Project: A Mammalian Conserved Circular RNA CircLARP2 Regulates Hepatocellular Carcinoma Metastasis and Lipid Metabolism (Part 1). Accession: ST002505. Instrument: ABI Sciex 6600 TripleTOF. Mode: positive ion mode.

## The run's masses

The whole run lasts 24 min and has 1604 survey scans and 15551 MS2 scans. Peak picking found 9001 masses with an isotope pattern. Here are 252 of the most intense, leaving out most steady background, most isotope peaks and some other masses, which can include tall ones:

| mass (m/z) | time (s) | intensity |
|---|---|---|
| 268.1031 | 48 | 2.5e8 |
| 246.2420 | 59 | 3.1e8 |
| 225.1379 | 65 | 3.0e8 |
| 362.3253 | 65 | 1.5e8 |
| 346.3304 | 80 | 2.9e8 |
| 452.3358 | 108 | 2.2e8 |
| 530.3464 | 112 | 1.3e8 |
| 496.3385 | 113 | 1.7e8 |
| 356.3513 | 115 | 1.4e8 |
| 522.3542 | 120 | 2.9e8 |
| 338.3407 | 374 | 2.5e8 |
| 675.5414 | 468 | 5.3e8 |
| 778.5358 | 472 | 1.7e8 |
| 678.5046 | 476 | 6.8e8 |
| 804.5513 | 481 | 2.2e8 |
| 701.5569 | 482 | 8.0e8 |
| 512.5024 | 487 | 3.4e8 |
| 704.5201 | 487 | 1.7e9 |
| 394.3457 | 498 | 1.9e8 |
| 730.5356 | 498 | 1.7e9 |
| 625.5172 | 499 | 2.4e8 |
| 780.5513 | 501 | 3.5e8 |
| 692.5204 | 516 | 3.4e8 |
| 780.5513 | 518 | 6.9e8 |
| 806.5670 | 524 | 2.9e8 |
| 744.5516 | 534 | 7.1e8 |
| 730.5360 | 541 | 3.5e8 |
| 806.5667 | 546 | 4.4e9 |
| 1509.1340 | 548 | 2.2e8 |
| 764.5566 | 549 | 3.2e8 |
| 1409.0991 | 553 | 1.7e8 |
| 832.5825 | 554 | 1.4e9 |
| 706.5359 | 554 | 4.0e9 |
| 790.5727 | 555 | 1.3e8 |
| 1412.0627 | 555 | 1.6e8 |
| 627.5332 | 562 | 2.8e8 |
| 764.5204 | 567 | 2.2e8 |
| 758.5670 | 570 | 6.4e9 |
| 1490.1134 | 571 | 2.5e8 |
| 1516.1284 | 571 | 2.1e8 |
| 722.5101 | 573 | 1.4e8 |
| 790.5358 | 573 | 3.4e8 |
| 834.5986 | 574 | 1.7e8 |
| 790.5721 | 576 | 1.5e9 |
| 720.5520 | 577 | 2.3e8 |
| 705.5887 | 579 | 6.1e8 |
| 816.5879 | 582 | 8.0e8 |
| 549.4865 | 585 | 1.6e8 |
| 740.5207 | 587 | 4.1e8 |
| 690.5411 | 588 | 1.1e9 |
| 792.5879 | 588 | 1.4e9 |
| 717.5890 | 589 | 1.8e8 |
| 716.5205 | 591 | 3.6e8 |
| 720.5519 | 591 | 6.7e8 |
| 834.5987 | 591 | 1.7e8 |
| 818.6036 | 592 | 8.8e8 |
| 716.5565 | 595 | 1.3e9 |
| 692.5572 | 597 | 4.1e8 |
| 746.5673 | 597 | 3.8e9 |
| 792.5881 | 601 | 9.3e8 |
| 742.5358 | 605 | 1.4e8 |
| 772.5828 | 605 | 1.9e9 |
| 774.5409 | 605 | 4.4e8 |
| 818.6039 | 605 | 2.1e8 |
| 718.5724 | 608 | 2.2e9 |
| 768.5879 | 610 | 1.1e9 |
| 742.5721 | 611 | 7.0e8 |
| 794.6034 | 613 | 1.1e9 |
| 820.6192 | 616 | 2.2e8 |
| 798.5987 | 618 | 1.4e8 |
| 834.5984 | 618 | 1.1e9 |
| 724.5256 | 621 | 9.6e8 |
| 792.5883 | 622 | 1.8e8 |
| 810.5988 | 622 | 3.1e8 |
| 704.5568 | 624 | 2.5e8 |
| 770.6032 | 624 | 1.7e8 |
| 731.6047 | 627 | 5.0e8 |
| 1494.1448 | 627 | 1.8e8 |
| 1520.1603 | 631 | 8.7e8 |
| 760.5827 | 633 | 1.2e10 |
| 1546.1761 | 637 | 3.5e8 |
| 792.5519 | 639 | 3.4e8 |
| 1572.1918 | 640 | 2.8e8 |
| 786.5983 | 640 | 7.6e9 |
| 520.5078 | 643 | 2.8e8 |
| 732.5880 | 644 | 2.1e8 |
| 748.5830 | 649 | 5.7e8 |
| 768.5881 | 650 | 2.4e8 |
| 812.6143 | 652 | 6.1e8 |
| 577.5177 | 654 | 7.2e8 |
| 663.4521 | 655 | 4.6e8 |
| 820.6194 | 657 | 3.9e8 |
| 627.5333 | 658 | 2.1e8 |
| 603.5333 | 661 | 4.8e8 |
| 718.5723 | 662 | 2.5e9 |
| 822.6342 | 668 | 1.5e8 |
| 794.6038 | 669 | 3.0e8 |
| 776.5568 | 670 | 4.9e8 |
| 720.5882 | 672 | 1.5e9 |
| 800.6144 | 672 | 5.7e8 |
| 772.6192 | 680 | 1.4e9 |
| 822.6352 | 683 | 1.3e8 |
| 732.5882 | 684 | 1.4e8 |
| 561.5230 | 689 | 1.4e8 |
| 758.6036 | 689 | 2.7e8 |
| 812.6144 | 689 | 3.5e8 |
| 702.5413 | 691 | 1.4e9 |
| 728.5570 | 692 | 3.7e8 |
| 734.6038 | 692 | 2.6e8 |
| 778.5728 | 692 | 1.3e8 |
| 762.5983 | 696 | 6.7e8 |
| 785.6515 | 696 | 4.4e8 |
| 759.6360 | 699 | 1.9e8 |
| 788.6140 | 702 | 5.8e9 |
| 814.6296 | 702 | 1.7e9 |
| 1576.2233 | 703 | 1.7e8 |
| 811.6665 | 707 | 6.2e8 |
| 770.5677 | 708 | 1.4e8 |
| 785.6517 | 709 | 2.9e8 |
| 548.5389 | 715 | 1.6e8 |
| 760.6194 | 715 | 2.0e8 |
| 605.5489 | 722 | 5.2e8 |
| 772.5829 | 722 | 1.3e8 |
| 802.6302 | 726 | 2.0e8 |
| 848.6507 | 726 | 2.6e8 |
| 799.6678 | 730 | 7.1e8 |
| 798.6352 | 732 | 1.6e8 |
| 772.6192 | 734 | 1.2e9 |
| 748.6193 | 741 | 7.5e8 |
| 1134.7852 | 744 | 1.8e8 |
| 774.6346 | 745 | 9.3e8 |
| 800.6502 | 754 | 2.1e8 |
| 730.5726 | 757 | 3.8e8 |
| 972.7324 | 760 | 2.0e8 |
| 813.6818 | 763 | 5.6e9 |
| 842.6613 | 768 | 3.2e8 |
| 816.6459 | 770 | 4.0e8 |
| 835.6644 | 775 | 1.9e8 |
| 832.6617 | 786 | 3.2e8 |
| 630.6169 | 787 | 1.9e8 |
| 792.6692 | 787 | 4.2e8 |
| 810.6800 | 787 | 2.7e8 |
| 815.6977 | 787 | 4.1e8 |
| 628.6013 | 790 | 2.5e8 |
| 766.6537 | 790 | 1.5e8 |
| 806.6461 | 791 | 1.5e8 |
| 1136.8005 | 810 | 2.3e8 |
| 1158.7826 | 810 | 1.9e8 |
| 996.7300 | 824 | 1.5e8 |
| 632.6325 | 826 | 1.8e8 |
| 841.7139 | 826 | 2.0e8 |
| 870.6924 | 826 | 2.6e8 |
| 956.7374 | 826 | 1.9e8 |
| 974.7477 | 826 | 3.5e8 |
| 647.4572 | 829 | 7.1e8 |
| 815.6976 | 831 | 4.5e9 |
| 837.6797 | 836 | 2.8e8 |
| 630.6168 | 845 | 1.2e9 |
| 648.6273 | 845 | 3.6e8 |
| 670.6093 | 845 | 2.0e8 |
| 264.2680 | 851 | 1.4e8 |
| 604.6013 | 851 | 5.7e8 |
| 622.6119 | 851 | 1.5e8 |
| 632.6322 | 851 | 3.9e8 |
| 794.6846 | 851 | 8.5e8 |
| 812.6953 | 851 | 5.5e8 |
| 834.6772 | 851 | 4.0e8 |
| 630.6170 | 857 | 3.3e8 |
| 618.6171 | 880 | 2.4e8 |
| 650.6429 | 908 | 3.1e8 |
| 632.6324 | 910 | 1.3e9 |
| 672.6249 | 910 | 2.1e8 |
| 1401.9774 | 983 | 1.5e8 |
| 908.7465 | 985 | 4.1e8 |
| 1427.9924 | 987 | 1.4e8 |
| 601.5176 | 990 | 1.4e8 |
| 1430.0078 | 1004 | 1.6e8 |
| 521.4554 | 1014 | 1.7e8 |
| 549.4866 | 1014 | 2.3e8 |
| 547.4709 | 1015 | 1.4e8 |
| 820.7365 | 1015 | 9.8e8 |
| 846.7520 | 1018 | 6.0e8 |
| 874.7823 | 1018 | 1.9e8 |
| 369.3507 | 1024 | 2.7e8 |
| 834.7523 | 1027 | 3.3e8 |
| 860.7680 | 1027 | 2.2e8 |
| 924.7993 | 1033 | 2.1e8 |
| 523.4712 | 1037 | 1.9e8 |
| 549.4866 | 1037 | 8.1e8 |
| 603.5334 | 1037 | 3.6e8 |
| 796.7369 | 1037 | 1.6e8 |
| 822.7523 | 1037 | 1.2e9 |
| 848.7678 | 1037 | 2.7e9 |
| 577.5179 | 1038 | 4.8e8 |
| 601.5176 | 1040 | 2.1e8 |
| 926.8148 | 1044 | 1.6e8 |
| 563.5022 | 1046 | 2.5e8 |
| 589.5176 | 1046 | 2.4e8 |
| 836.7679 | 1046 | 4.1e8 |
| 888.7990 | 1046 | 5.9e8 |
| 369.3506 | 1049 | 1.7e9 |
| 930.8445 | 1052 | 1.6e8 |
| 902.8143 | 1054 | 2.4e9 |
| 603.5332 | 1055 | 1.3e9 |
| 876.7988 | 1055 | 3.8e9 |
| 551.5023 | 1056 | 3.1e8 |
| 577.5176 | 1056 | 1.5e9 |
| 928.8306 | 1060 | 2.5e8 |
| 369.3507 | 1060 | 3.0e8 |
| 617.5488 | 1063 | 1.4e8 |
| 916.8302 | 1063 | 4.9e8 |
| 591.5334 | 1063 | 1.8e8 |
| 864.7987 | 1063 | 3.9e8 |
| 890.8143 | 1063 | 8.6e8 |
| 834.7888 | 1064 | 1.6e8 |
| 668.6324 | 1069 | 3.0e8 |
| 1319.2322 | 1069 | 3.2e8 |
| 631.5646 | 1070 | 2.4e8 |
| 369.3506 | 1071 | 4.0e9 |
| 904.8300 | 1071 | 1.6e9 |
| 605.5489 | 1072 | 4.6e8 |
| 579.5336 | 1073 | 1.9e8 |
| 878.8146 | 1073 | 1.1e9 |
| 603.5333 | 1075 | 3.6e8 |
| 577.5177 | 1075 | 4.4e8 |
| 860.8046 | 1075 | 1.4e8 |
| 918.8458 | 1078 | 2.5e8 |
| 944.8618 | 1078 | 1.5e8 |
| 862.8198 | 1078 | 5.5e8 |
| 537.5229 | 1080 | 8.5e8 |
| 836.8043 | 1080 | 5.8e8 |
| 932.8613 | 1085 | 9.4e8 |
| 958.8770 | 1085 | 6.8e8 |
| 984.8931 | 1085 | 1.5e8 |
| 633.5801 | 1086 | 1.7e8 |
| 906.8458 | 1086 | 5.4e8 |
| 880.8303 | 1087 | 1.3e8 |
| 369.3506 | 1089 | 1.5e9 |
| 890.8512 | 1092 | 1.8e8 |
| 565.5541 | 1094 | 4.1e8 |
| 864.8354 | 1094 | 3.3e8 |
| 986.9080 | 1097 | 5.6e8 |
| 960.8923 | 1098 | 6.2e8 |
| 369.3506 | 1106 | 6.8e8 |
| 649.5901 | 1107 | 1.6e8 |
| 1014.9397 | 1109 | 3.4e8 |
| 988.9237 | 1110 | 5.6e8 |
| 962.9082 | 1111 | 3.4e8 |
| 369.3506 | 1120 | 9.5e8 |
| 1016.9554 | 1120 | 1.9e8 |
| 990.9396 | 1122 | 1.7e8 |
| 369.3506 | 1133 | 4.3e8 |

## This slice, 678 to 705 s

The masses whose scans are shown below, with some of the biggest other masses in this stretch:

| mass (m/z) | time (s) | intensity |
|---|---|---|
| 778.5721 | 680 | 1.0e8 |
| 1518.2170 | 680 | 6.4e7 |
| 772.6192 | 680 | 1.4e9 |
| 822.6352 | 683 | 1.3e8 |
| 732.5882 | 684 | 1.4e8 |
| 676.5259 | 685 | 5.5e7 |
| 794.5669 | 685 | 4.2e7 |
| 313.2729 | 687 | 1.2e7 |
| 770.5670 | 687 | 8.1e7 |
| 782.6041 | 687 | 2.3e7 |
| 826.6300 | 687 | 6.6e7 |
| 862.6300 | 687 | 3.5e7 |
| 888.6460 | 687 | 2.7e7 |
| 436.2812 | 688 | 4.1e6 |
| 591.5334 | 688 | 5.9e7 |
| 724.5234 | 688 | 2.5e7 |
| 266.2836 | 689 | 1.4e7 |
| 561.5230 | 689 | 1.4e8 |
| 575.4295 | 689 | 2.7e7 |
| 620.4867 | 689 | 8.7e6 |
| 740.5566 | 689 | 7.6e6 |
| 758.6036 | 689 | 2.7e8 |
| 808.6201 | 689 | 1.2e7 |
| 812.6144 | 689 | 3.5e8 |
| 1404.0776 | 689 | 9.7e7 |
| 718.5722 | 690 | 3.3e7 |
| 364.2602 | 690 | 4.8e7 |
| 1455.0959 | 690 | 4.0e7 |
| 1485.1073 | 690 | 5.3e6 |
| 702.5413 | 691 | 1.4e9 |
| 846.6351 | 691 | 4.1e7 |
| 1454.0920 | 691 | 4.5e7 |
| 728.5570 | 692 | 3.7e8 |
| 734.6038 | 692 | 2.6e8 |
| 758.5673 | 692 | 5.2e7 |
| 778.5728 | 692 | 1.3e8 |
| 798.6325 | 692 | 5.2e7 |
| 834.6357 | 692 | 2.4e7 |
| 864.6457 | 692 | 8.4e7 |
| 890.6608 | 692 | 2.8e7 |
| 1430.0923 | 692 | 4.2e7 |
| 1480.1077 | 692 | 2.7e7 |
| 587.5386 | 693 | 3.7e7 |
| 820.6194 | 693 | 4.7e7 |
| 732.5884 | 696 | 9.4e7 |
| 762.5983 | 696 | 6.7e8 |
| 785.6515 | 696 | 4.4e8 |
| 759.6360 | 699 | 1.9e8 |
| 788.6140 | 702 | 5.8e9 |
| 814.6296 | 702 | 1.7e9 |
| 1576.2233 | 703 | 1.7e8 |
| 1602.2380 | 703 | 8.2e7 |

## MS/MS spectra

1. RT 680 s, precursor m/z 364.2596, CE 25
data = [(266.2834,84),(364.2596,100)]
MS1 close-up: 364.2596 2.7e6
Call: Likely the lipid SPBP 18:0;O2 (C18H40NO5P, [M+H-H2O]+). (p = 0.74).
Peak assignments: m/z 266.2834 C18H36N+; m/z 364.2596 C18H39NO4P+ precursor

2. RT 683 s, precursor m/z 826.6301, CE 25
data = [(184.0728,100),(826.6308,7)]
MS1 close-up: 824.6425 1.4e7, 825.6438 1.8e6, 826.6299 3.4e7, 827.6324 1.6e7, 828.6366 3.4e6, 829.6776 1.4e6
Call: Best ion formula, uncertain: C47H89NO8P+.
Peak assignments: m/z 184.0728 C5H15NO4P+; m/z 826.6308 C47H89NO8P+ precursor

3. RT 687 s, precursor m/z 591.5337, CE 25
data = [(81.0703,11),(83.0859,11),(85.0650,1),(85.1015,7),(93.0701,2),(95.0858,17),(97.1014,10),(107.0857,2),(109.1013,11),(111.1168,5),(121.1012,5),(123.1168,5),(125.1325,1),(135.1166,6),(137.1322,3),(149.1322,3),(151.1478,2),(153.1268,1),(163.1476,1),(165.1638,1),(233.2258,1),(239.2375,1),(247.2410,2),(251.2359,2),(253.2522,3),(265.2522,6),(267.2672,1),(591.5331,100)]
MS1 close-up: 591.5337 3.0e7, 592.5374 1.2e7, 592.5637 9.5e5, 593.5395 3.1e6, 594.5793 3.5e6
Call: Composition C38H71O4+; not identified further. (p = 1.00). Likely class: Glycerolipids.
Peak assignments: m/z 81.0703 C6H9+; m/z 83.0859 C6H11+; m/z 85.0650 C5H9O+; m/z 85.1015 C6H13+; m/z 93.0701 C7H9+; m/z 95.0858 C7H11+; m/z 97.1014 C7H13+; m/z 107.0857 C8H11+; m/z 109.1013 C8H13+; m/z 111.1168 C8H15+; m/z 121.1012 C9H13+; m/z 123.1168 C9H15+; m/z 125.1325 C9H17+; m/z 135.1166 C10H15+; m/z 137.1322 C10H17+; m/z 149.1322 C11H17+; m/z 151.1478 C11H19+; m/z 153.1268 C10H17O+; m/z 163.1476 C12H19+; m/z 165.1638 C12H21+; m/z 233.2258 C17H29+; m/z 239.2375 C16H31O+; m/z 253.2522 C17H33O+; m/z 265.2522 C18H33O+; m/z 591.5331 C38H71O4+ precursor

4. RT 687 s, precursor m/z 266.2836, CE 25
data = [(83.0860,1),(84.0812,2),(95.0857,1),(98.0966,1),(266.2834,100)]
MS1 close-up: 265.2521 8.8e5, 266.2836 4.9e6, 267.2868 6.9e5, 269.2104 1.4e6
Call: Elutes with scan 1, which has this ion among its fragments, so it may be a piece broken off in the ion source. Going by this scan only: Composition C18H36N+; not identified further. (p = 1.00).
Peak assignments: m/z 83.0860 C6H11+; m/z 84.0812 C5H10N+; m/z 95.0857 C7H11+; m/z 98.0966 C6H12N+; m/z 266.2834 C18H36N+ precursor

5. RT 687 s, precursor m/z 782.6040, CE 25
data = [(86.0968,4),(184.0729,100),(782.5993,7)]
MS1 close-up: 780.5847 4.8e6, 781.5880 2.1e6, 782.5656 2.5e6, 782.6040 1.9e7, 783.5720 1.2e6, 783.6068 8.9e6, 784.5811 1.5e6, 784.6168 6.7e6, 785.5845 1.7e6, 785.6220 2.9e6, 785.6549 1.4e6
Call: Best ion formula, uncertain: C45H85NO7P+.
Peak assignments: m/z 86.0968 C5H12N+; m/z 184.0729 C5H15NO4P+; m/z 782.5993 C45H85NO7P+ precursor

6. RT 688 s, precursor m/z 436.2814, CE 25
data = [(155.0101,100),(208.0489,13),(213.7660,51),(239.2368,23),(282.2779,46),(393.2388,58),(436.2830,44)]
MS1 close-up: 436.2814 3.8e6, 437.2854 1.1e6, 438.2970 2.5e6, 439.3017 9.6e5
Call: Composition C21H43NO6P+; not identified further.

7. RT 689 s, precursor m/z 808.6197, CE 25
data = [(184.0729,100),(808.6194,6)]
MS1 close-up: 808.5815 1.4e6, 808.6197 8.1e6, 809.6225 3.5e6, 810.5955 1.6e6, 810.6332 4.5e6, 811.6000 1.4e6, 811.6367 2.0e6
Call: Best ion formula, uncertain: C47H87NO7P+. (p = 0.87).
Peak assignments: m/z 184.0729 C5H15NO4P+; m/z 808.6194 C47H87NO7P+ precursor

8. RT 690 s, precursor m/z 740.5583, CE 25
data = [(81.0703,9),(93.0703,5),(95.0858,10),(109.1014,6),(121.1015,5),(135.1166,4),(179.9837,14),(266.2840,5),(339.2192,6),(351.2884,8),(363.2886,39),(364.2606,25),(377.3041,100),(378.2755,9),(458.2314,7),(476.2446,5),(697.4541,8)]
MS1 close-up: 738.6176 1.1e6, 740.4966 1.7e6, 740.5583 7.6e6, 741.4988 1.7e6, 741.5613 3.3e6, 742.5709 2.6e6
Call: Composition C42H79NO7P+; not identified further. (p = 0.99). Likely class: Glycerophospholipids.
Peak assignments: m/z 81.0703 C6H9+; m/z 93.0703 C7H9+; m/z 95.0858 C7H11+; m/z 109.1014 C8H13+; m/z 121.1015 C9H13+; m/z 135.1166 C10H15+; m/z 266.2840 C18H36N+; m/z 363.2886 C23H39O3+; m/z 364.2606 C18H39NO4P+; m/z 377.3041 C24H41O3+; m/z 458.2314 C22H37NO7P+

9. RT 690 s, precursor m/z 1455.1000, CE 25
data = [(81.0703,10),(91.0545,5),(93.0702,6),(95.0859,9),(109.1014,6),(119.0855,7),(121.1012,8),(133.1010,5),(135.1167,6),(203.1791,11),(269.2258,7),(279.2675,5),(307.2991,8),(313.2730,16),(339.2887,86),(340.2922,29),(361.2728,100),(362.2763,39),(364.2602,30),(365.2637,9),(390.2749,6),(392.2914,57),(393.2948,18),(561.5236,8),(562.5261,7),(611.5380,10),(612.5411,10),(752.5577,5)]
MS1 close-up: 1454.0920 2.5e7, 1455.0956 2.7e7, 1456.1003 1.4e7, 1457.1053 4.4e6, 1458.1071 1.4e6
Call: Low-mass fragments fit 135.1167 C10H15+, 121.1012 C9H13+, 119.0855 C9H11+, 109.1014 C8H13+, 95.0859 C7H11+, 93.0702 C7H9+, 91.0545 C7H7+, 81.0703 C6H9+.

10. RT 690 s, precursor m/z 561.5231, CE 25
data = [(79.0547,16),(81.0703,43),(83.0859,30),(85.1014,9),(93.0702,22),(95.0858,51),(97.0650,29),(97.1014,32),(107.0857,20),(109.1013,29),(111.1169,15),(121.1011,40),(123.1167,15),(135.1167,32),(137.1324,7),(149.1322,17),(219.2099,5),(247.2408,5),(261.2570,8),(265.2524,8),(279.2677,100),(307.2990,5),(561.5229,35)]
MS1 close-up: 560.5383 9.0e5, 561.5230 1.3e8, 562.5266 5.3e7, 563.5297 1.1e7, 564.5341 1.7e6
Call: Best ion formula, uncertain: C37H69O3+. (p = 0.87).
Peak assignments: m/z 79.0547 C6H7+; m/z 81.0703 C6H9+; m/z 83.0859 C6H11+; m/z 85.1014 C6H13+; m/z 93.0702 C7H9+; m/z 95.0858 C7H11+; m/z 97.0650 C6H9O+; m/z 97.1014 C7H13+; m/z 107.0857 C8H11+; m/z 109.1013 C8H13+; m/z 111.1169 C8H15+; m/z 121.1011 C9H13+; m/z 123.1167 C9H15+; m/z 135.1167 C10H15+; m/z 137.1324 C10H17+; m/z 149.1322 C11H17+; m/z 219.2099 C16H27+; m/z 261.2570 C19H33+; m/z 265.2524 C18H33O+; m/z 279.2677 C19H35O+; m/z 307.2990 C21H39O+; m/z 561.5229 C37H69O3+ precursor

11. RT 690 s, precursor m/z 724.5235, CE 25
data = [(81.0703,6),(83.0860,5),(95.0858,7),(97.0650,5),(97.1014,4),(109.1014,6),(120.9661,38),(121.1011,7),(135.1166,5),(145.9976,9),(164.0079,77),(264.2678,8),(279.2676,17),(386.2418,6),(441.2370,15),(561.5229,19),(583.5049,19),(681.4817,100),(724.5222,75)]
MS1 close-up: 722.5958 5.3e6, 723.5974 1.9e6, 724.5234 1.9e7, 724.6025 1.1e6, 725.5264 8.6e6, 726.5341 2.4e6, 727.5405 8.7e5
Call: C39H76NNaO7P+; most likely C39H76NO7P as [M+Na]+. No structure assigned. (p = 0.94). Likely class: Glycerophospholipids.
Peak assignments: m/z 81.0703 C6H9+; m/z 83.0860 C6H11+; m/z 95.0858 C7H11+; m/z 97.0650 C6H9O+; m/z 97.1014 C7H13+; m/z 109.1014 C8H13+; m/z 121.1011 C9H13+; m/z 135.1166 C10H15+; m/z 145.9976 C2H6NNaO3P+; m/z 164.0079 C2H8NNaO4P+; m/z 264.2678 C18H34N+; m/z 279.2676 C19H35O+; m/z 441.2370 C21H39NaO6P+; m/z 583.5049 C37H68NaO3+; m/z 681.4817 C37H71NaO7P+; m/z 724.5222 C39H76NNaO7P+ precursor

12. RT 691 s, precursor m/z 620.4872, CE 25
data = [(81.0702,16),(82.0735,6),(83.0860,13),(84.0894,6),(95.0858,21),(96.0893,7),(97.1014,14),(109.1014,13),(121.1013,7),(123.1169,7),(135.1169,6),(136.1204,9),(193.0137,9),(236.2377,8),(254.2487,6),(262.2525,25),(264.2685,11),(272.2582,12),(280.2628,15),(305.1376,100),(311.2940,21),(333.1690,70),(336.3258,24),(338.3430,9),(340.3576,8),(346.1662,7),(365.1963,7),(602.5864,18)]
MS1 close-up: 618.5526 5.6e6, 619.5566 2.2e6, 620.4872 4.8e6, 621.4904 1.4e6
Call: Composition C37H66NO6+; not identified further. (p = 0.95). Likely class: Benzene and substituted derivatives.
Peak assignments: m/z 81.0702 C6H9+; m/z 83.0860 C6H11+; m/z 95.0858 C7H11+; m/z 97.1014 C7H13+; m/z 109.1014 C8H13+; m/z 121.1013 C9H13+; m/z 123.1169 C9H15+; m/z 135.1169 C10H15+; m/z 193.0137 C9H5O5+; m/z 236.2377 C16H30N+; m/z 254.2487 C16H32NO+; m/z 262.2525 C18H32N+; m/z 264.2685 C18H34N+; m/z 272.2582 C16H34NO2+; m/z 280.2628 C18H34NO+; m/z 305.1376 C17H21O5+; m/z 311.2940 C20H39O2+; m/z 333.1690 C19H25O5+; m/z 336.3258 C22H42NO+; m/z 338.3430 C22H44NO+; m/z 340.3576 C22H46NO+; m/z 365.1963 C20H29O6+

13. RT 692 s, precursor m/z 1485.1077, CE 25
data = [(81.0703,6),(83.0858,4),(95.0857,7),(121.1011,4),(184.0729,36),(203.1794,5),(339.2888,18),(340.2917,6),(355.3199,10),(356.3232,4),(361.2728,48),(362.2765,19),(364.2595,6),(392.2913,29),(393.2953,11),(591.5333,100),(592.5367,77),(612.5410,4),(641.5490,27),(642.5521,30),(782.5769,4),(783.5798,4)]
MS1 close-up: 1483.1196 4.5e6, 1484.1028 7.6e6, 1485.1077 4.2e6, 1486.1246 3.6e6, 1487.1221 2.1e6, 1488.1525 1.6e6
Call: Low-mass fragments fit 95.0857 C7H11+, 81.0703 C6H9+.

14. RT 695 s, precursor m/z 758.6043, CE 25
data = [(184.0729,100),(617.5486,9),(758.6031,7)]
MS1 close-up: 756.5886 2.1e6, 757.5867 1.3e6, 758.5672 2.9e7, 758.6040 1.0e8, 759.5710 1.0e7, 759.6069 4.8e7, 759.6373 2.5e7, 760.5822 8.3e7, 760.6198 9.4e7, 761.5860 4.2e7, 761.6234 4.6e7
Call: C43H85NO7P+; most likely C43H84NO7P as [M+H]+. No structure assigned. (p = 0.98). Likely class: Glycerophospholipids.
Peak assignments: m/z 184.0729 C5H15NO4P+; m/z 758.6031 C43H85NO7P+ precursor

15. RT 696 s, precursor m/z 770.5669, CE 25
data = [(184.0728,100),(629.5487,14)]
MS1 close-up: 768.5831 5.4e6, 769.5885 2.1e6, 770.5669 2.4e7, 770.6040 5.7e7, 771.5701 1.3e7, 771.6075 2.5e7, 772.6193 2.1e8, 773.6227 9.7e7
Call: Composition C43H81NO8P+; not identified further. (p = 1.00). Likely class: Glycerophospholipids.
Peak assignments: m/z 184.0728 C5H15NO4P+

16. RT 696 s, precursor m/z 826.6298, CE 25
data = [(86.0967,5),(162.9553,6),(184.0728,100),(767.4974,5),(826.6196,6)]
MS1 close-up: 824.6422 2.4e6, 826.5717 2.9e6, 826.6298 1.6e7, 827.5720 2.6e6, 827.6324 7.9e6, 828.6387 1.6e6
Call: Composition C47H89NO8P+; not identified further. (p = 0.91). Likely class: Glycerophospholipids.
Peak assignments: m/z 86.0967 C5H12N+; m/z 184.0728 C5H15NO4P+

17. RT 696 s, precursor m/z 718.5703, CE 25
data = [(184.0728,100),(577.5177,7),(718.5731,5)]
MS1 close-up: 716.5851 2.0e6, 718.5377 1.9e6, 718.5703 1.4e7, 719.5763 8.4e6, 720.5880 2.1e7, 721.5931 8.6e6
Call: C40H81NO7P+; most likely C40H80NO7P as [M+H]+. No structure assigned. (p = 0.96).
Peak assignments: m/z 184.0728 C5H15NO4P+; m/z 577.5177 C37H69O4+; m/z 718.5731 C40H81NO7P+ precursor

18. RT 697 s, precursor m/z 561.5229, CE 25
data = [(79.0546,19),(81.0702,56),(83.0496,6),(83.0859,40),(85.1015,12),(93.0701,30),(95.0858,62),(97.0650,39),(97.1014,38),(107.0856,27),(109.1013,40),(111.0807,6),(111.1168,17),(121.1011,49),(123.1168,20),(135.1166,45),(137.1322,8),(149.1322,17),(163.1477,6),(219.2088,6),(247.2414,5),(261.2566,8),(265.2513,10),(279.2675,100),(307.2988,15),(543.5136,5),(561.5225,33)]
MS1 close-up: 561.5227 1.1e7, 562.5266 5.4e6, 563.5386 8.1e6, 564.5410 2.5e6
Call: Best ion formula, uncertain: C37H69O3+. (p = 0.70).
Peak assignments: m/z 79.0546 C6H7+; m/z 81.0702 C6H9+; m/z 83.0496 C5H7O+; m/z 83.0859 C6H11+; m/z 85.1015 C6H13+; m/z 93.0701 C7H9+; m/z 95.0858 C7H11+; m/z 97.0650 C6H9O+; m/z 97.1014 C7H13+; m/z 107.0856 C8H11+; m/z 109.1013 C8H13+; m/z 111.0807 C7H11O+; m/z 111.1168 C8H15+; m/z 121.1011 C9H13+; m/z 123.1168 C9H15+; m/z 135.1166 C10H15+; m/z 137.1322 C10H17+; m/z 149.1322 C11H17+; m/z 163.1477 C12H19+; m/z 247.2414 C18H31+; m/z 279.2675 C19H35O+; m/z 307.2988 C21H39O+; m/z 543.5136 C37H67O2+; m/z 561.5225 C37H69O3+ precursor

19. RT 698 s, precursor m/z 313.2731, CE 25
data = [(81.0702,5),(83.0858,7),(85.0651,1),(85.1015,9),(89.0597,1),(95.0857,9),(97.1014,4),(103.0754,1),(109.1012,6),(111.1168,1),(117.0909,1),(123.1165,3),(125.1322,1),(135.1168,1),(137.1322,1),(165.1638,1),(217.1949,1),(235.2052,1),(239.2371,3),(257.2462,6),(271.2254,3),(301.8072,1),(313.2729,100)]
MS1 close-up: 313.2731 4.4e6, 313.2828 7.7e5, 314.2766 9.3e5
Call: Composition C19H37O3+; not identified further. May be an in-source fragment. (p = 1.00).
Peak assignments: m/z 81.0702 C6H9+; m/z 83.0858 C6H11+; m/z 85.0651 C5H9O+; m/z 85.1015 C6H13+; m/z 95.0857 C7H11+; m/z 97.1014 C7H13+; m/z 103.0754 C5H11O2+; m/z 109.1012 C8H13+; m/z 111.1168 C8H15+; m/z 117.0909 C6H13O2+; m/z 123.1165 C9H15+; m/z 125.1322 C9H17+; m/z 135.1168 C10H15+; m/z 137.1322 C10H17+; m/z 165.1638 C12H21+; m/z 217.1949 C16H25+; m/z 235.2052 C16H27O+; m/z 239.2371 C16H31O+; m/z 313.2729 C19H37O3+ precursor

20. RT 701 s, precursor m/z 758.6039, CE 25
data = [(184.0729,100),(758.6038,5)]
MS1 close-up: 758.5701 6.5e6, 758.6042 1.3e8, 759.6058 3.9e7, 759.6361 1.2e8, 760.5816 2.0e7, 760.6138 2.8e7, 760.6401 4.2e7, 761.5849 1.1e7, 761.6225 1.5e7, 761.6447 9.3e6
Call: C43H85NO7P+; most likely C43H84NO7P as [M+H]+. No structure assigned. (p = 0.98).
Peak assignments: m/z 184.0729 C5H15NO4P+; m/z 758.6038 C43H85NO7P+ precursor

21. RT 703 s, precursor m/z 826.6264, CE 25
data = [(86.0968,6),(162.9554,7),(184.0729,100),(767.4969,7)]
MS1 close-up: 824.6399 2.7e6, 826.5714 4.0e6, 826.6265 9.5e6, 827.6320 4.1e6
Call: C47H89NO8P+; most likely C47H88NO8P as [M+H]+. No structure assigned. (p = 0.91).
Peak assignments: m/z 86.0968 C5H12N+; m/z 184.0729 C5H15NO4P+

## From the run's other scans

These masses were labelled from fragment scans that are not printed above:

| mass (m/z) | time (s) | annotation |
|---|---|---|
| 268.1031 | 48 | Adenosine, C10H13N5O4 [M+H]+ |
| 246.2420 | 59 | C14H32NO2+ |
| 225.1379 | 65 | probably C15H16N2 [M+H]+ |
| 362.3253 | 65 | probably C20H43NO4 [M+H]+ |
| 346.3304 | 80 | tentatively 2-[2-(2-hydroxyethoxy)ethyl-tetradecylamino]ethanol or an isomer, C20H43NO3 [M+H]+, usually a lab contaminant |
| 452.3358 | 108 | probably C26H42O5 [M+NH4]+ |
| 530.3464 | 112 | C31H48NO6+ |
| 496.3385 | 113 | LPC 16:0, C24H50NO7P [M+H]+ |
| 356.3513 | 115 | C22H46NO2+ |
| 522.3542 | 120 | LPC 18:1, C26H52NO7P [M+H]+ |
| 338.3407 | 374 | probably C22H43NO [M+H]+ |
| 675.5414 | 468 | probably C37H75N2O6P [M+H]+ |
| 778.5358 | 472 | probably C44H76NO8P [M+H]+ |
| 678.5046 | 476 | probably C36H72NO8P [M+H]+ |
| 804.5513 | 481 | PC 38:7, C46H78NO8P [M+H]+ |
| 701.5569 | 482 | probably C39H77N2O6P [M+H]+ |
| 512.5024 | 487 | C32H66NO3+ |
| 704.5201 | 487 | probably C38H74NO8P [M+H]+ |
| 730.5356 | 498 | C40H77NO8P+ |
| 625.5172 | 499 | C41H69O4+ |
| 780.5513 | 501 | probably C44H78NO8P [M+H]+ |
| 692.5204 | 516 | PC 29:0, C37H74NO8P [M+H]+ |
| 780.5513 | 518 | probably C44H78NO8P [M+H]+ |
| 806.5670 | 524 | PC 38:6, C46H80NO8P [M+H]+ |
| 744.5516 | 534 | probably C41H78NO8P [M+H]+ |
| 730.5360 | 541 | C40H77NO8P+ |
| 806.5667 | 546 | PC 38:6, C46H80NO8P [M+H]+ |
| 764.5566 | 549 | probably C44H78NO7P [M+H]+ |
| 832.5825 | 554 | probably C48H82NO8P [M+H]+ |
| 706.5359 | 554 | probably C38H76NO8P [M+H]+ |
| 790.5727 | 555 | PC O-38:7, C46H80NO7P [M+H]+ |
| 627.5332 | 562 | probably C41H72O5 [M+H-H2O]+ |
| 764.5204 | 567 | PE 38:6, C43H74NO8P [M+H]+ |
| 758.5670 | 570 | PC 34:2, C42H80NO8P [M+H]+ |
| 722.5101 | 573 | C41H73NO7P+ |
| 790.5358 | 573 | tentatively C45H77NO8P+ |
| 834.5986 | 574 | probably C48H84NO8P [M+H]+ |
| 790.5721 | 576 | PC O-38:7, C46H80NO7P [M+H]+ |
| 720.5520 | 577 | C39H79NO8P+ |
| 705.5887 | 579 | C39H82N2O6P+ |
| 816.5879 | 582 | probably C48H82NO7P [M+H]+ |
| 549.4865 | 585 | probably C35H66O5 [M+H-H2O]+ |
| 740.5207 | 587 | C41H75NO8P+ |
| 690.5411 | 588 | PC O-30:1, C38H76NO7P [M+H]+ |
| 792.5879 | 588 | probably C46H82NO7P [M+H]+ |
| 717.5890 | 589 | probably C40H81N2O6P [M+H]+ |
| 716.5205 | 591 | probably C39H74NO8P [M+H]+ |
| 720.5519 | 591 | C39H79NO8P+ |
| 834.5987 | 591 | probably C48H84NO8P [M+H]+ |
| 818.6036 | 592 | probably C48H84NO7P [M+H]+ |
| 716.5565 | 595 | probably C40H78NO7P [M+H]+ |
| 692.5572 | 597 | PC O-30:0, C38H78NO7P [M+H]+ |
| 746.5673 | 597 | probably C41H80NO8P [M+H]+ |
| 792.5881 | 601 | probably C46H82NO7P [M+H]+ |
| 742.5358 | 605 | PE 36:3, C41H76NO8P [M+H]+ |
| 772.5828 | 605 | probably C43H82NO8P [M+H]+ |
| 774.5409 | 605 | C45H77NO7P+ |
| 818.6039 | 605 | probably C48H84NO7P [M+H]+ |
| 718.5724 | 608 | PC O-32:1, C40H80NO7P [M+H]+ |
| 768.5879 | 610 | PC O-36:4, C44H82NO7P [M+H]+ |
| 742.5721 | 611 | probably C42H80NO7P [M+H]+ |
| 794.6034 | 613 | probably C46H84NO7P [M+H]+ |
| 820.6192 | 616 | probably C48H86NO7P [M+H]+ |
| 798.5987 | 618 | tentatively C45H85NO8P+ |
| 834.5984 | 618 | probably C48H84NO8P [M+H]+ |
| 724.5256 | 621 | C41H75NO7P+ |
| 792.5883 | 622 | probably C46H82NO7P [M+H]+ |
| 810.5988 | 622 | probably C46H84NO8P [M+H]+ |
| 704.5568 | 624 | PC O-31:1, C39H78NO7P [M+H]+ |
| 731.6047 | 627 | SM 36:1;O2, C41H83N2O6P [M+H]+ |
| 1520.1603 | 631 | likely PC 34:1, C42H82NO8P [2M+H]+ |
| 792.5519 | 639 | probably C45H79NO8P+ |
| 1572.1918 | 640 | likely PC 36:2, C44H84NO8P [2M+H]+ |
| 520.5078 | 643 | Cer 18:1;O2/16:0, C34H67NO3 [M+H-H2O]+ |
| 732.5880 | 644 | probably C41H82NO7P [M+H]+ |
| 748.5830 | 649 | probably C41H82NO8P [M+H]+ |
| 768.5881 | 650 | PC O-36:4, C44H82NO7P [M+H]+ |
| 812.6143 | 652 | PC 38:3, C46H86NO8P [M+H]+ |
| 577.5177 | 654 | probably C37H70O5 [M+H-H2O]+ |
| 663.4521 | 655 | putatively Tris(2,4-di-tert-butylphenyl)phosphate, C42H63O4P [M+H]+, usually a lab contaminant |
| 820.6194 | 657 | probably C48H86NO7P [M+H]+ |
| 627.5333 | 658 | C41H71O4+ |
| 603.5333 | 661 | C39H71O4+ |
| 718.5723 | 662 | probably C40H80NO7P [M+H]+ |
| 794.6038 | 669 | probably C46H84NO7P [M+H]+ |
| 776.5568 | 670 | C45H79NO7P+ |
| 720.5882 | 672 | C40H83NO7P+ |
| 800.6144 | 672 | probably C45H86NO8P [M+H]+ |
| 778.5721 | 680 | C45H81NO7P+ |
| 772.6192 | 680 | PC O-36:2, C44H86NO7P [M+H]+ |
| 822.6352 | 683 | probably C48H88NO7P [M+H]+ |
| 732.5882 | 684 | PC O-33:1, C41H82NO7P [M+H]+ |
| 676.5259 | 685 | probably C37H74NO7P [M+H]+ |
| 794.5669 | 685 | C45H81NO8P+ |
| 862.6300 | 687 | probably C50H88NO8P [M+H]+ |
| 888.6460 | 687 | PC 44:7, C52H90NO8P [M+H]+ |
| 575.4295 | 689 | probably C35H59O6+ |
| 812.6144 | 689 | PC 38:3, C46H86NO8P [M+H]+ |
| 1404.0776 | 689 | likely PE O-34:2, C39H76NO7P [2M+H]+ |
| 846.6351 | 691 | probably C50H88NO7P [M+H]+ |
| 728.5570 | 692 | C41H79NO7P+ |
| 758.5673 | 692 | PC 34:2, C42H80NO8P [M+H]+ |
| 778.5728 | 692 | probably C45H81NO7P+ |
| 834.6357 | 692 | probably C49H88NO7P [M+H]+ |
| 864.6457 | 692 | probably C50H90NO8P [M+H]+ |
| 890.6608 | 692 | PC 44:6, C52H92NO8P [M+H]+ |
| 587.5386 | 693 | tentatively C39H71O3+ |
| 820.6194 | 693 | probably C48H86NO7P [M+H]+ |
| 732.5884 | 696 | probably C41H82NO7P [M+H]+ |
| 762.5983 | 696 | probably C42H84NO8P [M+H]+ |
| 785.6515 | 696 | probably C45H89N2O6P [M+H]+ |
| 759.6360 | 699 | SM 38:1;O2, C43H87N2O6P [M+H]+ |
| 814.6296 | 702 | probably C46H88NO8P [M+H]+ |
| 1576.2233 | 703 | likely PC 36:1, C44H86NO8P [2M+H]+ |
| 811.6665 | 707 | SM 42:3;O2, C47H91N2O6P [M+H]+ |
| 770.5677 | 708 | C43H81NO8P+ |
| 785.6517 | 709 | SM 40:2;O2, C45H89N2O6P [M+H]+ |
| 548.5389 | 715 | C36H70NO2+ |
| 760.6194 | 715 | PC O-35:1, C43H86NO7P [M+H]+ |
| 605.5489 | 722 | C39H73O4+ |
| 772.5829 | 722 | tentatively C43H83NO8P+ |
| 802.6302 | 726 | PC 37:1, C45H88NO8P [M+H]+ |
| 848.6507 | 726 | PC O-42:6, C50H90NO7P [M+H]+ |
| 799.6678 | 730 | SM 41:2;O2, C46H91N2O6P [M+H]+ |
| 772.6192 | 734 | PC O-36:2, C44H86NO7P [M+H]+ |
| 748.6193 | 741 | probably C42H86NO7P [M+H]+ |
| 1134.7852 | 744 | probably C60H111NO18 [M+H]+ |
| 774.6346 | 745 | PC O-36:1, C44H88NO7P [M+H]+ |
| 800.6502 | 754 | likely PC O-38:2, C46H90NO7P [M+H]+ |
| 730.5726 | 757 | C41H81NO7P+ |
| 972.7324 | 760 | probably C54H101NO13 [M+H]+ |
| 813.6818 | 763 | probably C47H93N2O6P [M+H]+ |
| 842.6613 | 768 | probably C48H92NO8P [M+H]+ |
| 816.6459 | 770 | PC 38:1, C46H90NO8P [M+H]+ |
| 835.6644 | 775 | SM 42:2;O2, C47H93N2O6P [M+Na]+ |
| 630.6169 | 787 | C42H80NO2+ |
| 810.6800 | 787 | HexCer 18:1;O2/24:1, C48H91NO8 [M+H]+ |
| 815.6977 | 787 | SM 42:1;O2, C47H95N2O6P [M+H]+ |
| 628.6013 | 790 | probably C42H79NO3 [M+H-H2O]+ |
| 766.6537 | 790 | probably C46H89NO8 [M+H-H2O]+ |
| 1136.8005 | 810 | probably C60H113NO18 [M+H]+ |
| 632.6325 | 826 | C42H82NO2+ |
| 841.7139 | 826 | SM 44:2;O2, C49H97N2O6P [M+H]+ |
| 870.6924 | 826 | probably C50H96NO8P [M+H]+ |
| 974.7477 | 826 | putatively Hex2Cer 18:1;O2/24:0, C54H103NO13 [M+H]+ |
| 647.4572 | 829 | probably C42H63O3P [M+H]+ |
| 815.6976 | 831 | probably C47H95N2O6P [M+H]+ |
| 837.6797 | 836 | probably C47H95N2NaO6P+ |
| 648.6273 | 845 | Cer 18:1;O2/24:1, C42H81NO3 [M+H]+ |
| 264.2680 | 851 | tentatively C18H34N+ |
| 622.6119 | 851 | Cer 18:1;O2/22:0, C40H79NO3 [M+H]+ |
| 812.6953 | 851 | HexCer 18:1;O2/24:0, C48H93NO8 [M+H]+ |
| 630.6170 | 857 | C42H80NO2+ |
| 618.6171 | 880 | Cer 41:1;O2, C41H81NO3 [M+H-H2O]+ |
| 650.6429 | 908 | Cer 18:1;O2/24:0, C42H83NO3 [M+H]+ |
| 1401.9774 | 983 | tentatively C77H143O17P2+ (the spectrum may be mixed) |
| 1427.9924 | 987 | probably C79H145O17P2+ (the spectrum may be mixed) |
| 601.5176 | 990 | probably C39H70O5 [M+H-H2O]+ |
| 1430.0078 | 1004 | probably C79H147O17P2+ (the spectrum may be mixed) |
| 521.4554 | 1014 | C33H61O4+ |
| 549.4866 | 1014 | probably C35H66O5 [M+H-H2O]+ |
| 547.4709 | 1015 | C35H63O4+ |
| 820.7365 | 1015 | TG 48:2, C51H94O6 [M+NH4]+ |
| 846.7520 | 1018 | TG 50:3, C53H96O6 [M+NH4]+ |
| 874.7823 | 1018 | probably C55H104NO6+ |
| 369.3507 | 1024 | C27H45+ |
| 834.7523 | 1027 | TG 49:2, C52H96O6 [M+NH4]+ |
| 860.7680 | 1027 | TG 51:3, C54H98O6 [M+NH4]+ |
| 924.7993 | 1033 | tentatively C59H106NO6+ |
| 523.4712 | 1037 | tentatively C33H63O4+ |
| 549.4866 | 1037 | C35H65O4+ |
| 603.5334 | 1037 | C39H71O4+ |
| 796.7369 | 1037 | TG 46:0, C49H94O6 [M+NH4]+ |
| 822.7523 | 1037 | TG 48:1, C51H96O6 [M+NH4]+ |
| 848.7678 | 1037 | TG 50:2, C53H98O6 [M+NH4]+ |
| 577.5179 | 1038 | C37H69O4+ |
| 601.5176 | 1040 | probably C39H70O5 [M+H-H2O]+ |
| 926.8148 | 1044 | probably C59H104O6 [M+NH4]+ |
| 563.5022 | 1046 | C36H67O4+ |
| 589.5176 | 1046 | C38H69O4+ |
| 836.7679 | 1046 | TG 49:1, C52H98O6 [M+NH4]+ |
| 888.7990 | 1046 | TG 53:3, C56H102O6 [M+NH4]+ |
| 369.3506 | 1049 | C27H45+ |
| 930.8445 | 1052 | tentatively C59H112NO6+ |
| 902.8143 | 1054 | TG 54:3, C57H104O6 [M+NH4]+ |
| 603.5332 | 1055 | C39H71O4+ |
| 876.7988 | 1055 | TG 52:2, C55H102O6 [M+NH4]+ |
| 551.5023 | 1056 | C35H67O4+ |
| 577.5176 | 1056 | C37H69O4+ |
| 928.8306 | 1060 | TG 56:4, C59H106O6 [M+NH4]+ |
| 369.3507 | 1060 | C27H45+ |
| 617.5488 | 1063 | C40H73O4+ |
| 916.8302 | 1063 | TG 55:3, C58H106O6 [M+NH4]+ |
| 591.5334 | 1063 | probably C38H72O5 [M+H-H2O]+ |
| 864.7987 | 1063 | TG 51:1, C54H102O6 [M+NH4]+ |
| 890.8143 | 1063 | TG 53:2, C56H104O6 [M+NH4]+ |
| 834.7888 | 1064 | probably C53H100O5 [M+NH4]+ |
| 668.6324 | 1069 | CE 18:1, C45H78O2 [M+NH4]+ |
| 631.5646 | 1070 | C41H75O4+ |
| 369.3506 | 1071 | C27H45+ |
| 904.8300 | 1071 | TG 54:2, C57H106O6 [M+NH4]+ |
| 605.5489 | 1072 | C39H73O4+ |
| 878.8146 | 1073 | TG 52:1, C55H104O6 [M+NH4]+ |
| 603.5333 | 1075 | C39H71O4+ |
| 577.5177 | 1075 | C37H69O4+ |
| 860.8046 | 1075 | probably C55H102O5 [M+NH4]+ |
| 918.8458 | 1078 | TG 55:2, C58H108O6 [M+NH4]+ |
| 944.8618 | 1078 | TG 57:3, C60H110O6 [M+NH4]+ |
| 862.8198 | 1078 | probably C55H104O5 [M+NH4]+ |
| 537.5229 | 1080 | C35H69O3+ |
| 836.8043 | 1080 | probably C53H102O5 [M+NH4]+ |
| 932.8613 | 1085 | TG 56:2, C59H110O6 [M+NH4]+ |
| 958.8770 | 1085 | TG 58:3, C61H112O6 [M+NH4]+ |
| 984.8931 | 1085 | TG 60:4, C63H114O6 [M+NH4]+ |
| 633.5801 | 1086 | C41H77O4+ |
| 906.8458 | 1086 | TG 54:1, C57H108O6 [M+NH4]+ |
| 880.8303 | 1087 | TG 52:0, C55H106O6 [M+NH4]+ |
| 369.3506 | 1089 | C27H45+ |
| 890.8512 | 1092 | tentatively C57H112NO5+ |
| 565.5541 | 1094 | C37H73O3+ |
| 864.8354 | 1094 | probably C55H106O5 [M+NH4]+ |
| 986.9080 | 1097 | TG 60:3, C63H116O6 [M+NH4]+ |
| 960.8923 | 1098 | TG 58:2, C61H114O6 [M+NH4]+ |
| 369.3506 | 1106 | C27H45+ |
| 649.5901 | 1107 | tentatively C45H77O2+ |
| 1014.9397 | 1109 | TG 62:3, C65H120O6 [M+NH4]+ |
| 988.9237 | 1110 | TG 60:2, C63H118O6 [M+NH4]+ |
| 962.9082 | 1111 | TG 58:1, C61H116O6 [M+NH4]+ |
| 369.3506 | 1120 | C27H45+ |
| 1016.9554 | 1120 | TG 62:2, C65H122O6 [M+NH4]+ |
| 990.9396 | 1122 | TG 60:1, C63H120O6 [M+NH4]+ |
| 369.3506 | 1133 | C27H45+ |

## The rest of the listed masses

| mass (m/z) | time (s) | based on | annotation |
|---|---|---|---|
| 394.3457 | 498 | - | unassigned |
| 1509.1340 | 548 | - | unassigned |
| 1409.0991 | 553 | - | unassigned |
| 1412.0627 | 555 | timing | probably [2M+H]+ of the molecule that gives 706.5359 (C38H76NO8P) |
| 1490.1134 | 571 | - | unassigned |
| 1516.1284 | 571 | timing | probably [2M+H]+ of the molecule that gives 758.5670 (PC 34:2) |
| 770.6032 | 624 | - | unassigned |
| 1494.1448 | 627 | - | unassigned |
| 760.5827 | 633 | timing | probably [M+H]+ of the molecule that gives 1520.1603 (likely PC 34:1) |
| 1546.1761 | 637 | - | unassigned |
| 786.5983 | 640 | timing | probably [M+H]+ of the molecule that gives 1572.1918 (likely PC 36:2) |
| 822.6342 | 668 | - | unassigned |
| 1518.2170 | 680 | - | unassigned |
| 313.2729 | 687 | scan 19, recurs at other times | C19H37O3+ (perhaps background, or a peak's tail) |
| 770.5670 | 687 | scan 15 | C43H81NO8P+ |
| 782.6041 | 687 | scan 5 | tentatively C45H85NO7P+ |
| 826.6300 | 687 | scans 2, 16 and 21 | probably C47H88NO8P [M+H]+ |
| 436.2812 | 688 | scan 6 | probably C21H43NO6P+ |
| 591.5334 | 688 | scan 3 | C38H71O4+ |
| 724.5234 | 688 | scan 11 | probably C39H76NO7P [M+Na]+ |
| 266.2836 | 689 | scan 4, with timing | C18H36N+, probably an in-source fragment of the molecule that gives 364.2602 (likely SPBP 18:0;O2) |
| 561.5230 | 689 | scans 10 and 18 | tentatively C37H69O3+ |
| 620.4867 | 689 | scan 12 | C37H66NO6+ |
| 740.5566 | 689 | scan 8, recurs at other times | C42H79NO7P+ (perhaps background, or a peak's tail) |
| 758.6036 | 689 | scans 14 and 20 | probably C43H84NO7P [M+H]+ |
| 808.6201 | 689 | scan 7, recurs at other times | tentatively C47H87NO7P+ (perhaps background, or a peak's tail) |
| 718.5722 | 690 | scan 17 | probably C40H80NO7P [M+H]+ |
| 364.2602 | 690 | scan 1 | likely SPBP 18:0;O2, C18H40NO5P [M+H-H2O]+ |
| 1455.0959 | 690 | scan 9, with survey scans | probably an isotope peak of 1454.0920 |
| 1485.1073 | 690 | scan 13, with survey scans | probably an isotope peak of 1484.1050 |
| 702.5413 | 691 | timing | probably [M+H]+ of the molecule that gives 1404.0776 (likely PE O-34:2) |
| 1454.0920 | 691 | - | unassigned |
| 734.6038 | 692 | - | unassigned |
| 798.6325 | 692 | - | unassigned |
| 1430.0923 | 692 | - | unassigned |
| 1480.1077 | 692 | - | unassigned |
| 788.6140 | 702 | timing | probably [M+H]+ of the molecule that gives 1576.2233 (likely PC 36:1) |
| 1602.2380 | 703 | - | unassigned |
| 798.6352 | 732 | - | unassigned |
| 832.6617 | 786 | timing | probably [M+Na]+ of the molecule that gives 810.6800 (HexCer 18:1;O2/24:1) |
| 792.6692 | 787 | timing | probably [M+H-H2O]+ of the molecule that gives 810.6800 (HexCer 18:1;O2/24:1) |
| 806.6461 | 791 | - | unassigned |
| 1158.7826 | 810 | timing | probably [M+Na]+ of the molecule that gives 1136.8005 (C60H113NO18) |
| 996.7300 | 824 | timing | probably [M+Na]+ of the molecule that gives 974.7477 (putatively Hex2Cer 18:1;O2/24:0) |
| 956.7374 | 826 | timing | probably [M+H-H2O]+ of the molecule that gives 974.7477 (putatively Hex2Cer 18:1;O2/24:0) |
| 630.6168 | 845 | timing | probably [M+H-H2O]+ of the molecule that gives 648.6273 (Cer 18:1;O2/24:1) |
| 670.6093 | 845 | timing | probably [M+Na]+ of the molecule that gives 648.6273 (Cer 18:1;O2/24:1) |
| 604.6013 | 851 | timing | probably [M+H-H2O]+ of the molecule that gives 622.6119 (Cer 18:1;O2/22:0) |
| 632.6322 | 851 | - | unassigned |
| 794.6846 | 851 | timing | probably [M+H-H2O]+ of the molecule that gives 812.6953 (HexCer 18:1;O2/24:0) |
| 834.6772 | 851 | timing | probably [M+Na]+ of the molecule that gives 812.6953 (HexCer 18:1;O2/24:0) |
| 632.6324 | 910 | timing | probably [M+H-H2O]+ of the molecule that gives 650.6429 (Cer 18:1;O2/24:0) |
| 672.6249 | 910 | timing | probably [M+Na]+ of the molecule that gives 650.6429 (Cer 18:1;O2/24:0) |
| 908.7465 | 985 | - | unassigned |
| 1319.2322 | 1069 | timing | probably [2M+NH4]+ of the molecule that gives 668.6324 (CE 18:1) |
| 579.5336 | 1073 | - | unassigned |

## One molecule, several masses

- At 554 s, 2 masses probably come from one molecule, C38H76NO8P: 706.5359 [M+H]+ and 1412.0627 [2M+H]+.
- At 570 s, 2 masses probably come from one molecule, PC 34:2 (C42H80NO8P): 758.5670 [M+H]+ and 1516.1284 [2M+H]+.
- At 631 s, 2 masses probably come from one molecule, likely PC 34:1 (C42H82NO8P): 1520.1603 [2M+H]+ and 760.5827 [M+H]+.
- At 640 s, 2 masses probably come from one molecule, likely PC 36:2 (C44H84NO8P): 1572.1918 [2M+H]+ and 786.5983 [M+H]+.
- At 689 s, 2 masses probably come from one molecule, likely PE O-34:2 (C39H76NO7P): 1404.0776 [2M+H]+ and 702.5413 [M+H]+.
- At 690 s, 2 masses probably come from one molecule, likely SPBP 18:0;O2 (C18H40NO5P): 364.2602 [M+H-H2O]+ and 266.2836 fragment.
- At 703 s, 2 masses probably come from one molecule, likely PC 36:1 (C44H86NO8P): 1576.2233 [2M+H]+ and 788.6140 [M+H]+.
- At 787 s, 3 masses probably come from one molecule, HexCer 18:1;O2/24:1 (C48H91NO8): 810.6800 [M+H]+, 832.6617 [M+Na]+ and 792.6692 [M+H-H2O]+.
- At 810 s, 2 masses probably come from one molecule, C60H113NO18: 1136.8005 [M+H]+ and 1158.7826 [M+Na]+.
- At 826 s, 3 masses probably come from one molecule, putatively Hex2Cer 18:1;O2/24:0 (C54H103NO13): 974.7477 [M+H]+, 996.7300 [M+Na]+ and 956.7374 [M+H-H2O]+.
- At 845 s, 3 masses probably come from one molecule, Cer 18:1;O2/24:1 (C42H81NO3): 648.6273 [M+H]+, 670.6093 [M+Na]+ and 630.6168 [M+H-H2O]+.
- At 851 s, 3 masses probably come from one molecule, HexCer 18:1;O2/24:0 (C48H93NO8): 812.6953 [M+H]+, 834.6772 [M+Na]+ and 794.6846 [M+H-H2O]+.
- At 851 s, 2 masses probably come from one molecule, Cer 18:1;O2/22:0 (C40H79NO3): 622.6119 [M+H]+ and 604.6013 [M+H-H2O]+.
- At 908 s, 3 masses probably come from one molecule, Cer 18:1;O2/24:0 (C42H83NO3): 650.6429 [M+H]+, 672.6249 [M+Na]+ and 632.6324 [M+H-H2O]+.
- At 1069 s, 2 masses probably come from one molecule, CE 18:1 (C45H78O2): 668.6324 [M+NH4]+ and 1319.2322 [2M+NH4]+.